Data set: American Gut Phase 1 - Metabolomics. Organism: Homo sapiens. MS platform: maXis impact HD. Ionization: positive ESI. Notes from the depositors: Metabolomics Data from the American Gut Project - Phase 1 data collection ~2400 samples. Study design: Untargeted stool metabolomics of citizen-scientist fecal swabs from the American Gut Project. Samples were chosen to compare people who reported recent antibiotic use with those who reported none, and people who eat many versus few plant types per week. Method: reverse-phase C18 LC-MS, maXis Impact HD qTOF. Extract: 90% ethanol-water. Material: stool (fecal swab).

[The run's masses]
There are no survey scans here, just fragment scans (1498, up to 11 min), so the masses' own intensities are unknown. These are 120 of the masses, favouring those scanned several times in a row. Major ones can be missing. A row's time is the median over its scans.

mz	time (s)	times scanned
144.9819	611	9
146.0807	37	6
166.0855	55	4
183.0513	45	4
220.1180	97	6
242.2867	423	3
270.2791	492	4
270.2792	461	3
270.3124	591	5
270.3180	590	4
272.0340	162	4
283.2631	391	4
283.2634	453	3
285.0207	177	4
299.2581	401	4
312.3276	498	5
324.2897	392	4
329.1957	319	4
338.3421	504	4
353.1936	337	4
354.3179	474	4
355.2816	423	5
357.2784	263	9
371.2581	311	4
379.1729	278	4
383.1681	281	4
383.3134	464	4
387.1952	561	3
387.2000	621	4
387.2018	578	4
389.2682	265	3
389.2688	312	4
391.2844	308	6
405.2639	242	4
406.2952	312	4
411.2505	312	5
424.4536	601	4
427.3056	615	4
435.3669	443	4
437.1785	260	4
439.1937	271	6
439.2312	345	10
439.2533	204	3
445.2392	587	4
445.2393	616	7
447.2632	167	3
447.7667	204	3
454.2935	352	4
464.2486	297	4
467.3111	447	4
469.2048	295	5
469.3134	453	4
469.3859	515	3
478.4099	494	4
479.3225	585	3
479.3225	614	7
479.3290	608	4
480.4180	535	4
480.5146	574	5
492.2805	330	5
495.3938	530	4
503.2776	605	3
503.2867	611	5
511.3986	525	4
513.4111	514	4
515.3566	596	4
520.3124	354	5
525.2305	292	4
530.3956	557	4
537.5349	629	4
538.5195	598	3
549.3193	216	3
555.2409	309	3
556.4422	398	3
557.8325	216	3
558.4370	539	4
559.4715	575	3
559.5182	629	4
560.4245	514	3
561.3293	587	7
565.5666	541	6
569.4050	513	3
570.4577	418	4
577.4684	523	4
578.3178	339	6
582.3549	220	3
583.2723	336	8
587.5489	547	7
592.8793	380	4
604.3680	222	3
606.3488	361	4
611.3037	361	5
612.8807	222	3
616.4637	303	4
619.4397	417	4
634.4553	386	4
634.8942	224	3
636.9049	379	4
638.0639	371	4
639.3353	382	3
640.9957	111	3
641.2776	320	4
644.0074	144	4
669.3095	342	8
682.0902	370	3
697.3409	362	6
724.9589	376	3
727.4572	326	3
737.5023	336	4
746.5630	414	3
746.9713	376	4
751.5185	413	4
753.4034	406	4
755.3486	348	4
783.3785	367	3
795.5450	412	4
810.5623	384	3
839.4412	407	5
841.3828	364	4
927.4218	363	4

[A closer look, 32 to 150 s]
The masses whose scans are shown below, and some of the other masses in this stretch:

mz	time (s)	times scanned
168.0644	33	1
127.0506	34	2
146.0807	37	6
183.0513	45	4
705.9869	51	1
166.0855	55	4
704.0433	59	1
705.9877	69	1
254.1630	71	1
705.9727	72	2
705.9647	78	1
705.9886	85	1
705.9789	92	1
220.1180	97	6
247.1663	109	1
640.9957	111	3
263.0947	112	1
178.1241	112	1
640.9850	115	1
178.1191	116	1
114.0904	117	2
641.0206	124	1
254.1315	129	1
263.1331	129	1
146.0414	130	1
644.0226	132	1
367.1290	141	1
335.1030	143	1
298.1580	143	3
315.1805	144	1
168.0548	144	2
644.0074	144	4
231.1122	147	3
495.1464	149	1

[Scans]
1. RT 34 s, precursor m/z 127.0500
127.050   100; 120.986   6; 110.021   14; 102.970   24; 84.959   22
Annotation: C5H7N2O2+; most likely C5H6N2O2 as [M+H]+. No structure assigned.

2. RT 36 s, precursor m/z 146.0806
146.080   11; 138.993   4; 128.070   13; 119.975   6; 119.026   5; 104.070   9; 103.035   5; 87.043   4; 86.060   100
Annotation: [M+H]+ of C6H11NO3, probably 4-acetamidobutanoate, CC(=O)NCCCC(=O)O.
Peak assignments: 146.080: precursor | 128.070: C6H10NO2+ (H2O lost) | 104.070: C4H10NO2+ (C2H2O lost) | 86.060: C4H8NO+ from *CCNC(C)=O
Chance of each structure for C6H11NO3 [M+H]+: 74% 4-acetamidobutanoate, CC(=O)NCCCC(=O)O | 26% not listed

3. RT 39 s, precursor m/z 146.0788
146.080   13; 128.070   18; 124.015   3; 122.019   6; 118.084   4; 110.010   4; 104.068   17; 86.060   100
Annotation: Neutral losses: C2H2O to 104.068. Fragments with one fitting formula: 86.060 C4H8NO+.

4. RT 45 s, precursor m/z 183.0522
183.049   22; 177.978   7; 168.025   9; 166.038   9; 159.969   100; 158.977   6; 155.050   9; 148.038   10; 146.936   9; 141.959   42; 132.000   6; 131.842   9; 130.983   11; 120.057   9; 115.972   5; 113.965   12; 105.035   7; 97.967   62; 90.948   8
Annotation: Likely inorganic or metal-containing ion.

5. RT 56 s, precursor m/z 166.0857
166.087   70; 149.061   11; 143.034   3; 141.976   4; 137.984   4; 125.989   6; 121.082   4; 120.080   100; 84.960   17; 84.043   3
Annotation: [M+H]+ of C9H11NO2, probably Phenylalanine, NC(Cc1ccccc1)C(=O)O. A better scan would help confirm this.
Peak assignments: 166.087: precursor | 120.080: C8H10N+ phenylalanine immonium
Chance of each structure for C9H11NO2 [M+H]+: 78% Phenylalanine, NC(Cc1ccccc1)C(=O)O | 22% not listed

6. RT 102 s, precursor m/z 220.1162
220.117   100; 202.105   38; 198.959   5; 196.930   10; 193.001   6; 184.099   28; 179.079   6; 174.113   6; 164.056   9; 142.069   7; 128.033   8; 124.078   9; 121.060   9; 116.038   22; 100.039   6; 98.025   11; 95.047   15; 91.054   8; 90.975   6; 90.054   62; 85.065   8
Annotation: Neutral losses: H2O to 202.105, C6H6 to 142.069. Fragments with one fitting formula: 100.039 C4H6NO2+, 91.054 C7H7+, 85.065 C5H9O+.

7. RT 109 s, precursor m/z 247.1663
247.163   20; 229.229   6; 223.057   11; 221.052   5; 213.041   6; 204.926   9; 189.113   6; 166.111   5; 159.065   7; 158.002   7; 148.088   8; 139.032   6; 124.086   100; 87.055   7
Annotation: The ion at 124.086 would be the monomer if this is a proton-bound dimer. Fragments with one fitting formula: 124.086 C6H10N3+, 87.055 C3H7N2O+.

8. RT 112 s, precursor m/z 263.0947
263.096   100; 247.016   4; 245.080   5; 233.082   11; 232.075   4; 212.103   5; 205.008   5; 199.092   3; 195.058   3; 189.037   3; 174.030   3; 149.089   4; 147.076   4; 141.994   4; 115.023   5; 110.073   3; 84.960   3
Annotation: Ion formula probably C12H15N4OS+. A better scan would help confirm this.

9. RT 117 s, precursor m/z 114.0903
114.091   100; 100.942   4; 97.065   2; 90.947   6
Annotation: Likely inorganic or metal-containing ion. A better scan would help confirm this.

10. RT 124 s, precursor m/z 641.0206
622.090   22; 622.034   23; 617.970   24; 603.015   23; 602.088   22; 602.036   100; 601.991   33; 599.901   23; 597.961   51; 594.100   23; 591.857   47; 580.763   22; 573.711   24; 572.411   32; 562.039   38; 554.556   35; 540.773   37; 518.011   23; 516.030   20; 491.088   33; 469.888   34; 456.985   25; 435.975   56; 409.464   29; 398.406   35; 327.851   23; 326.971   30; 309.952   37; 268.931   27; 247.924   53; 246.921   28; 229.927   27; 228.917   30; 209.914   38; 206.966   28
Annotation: Likely inorganic or metal-containing ion.

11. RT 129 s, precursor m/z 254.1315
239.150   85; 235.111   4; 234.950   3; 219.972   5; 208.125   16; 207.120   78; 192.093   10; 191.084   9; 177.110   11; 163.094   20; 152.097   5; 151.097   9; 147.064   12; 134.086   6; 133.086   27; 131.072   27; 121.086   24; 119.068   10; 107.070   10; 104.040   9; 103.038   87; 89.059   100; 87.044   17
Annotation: Likely magnesium adduct ion: MgC8H21N3O3Na+.

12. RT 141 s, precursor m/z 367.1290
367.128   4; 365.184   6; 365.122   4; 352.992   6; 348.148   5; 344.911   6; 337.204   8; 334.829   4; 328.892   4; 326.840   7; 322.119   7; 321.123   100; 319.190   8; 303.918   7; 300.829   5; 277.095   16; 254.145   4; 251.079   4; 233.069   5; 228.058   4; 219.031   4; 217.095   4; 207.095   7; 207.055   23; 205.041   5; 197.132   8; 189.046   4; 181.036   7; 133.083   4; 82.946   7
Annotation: Ion formula probably C20H19N2O5+.
Peak assignments: 321.123: C19H17N2O3+ (CH2O2 lost) | 277.095: C17H13N2O2+ (C3H6O3 lost) | 233.069: C15H9N2O+ (C5H10O4 lost) | 207.055: C13H7N2O+ (C7H12O4 lost)

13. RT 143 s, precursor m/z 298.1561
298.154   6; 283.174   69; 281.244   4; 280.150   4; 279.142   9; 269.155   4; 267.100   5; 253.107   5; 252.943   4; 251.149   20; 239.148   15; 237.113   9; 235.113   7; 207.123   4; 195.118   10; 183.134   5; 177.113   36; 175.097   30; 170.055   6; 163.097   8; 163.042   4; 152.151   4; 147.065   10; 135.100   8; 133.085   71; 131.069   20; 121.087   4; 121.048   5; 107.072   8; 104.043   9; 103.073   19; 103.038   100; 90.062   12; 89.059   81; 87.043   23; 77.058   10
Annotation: Fragments with one fitting formula: 89.059 C4H9O2+, 87.043 C4H7O2+. Commonly read as 89.059 (polyethylene glycol unit), though other structures fit.

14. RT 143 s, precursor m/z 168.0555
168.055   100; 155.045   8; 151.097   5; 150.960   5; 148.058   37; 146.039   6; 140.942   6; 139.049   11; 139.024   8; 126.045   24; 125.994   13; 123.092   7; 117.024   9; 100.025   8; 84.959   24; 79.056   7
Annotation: Neutral losses: C2H2O to 126.045.

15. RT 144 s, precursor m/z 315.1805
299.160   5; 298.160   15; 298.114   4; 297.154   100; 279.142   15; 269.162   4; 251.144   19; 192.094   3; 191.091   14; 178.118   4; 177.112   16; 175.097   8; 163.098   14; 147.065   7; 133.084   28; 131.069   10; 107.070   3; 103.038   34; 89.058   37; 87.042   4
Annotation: Likely magnesium adduct ion: MgC15H31O3S+.

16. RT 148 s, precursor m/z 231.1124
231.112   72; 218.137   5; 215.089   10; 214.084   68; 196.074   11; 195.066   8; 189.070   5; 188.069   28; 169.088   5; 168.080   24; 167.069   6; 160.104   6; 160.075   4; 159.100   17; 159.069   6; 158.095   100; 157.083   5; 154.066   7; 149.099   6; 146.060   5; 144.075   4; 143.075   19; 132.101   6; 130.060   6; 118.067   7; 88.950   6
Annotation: [M+H]+ of C13H14N2O2, probably Tetrahydroharman-3-carboxylic acid, CC1NC(C(=O)O)Cc2c1[nH]c1ccccc21. A better scan would help confirm this.
Peak assignments: 231.112: precursor | 196.074: C13H10NO+ (H2O + NH3 lost) | 188.069: C11H10NO2+ (C2H5N lost) | 168.080: C12H10N+ (CH5NO2 lost) | 160.075: C10H10NO+ (C3H5NO lost) | 158.095: C11H12N+ (C2H3NO2 lost) | 146.060: C9H8NO+ (C4H7NO lost)
Chance of each structure for C13H14N2O2 [M+H]+: 80% Tetrahydroharman-3-carboxylic acid, CC1NC(C(=O)O)Cc2c1[nH]c1ccccc21 | 20% not listed

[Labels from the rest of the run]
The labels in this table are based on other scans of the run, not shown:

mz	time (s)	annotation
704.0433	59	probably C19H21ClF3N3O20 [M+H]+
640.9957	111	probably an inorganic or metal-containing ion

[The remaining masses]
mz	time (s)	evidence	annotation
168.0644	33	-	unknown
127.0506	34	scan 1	probably C5H6N2O2 [M+H]+
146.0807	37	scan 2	likely 4-acetamidobutanoate, C6H11NO3 [M+H]+
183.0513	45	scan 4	probably an inorganic or metal-containing ion
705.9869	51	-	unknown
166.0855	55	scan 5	likely Phenylalanine, C9H11NO2 [M+H]+
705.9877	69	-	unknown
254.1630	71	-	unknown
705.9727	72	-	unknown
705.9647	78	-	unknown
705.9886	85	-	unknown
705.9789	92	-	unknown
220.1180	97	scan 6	unknown
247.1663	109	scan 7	unknown
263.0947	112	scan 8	tentatively C12H15N4OS+
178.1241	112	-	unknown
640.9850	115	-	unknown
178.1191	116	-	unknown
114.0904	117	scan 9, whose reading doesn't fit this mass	unknown
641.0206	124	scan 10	probably an inorganic or metal-containing ion
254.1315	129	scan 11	probably a magnesium adduct ion, in a PEG-type series, so probably a contaminant
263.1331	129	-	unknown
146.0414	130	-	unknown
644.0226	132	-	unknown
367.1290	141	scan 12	tentatively C20H19N2O5+
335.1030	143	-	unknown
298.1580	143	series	likely a PEG-type polymer or detergent, one of a series with steps of C2H4O
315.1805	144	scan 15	probably a magnesium adduct ion
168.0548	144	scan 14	unknown
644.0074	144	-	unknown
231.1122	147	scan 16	likely Tetrahydroharman-3-carboxylic acid, C13H14N2O2 [M+H]+
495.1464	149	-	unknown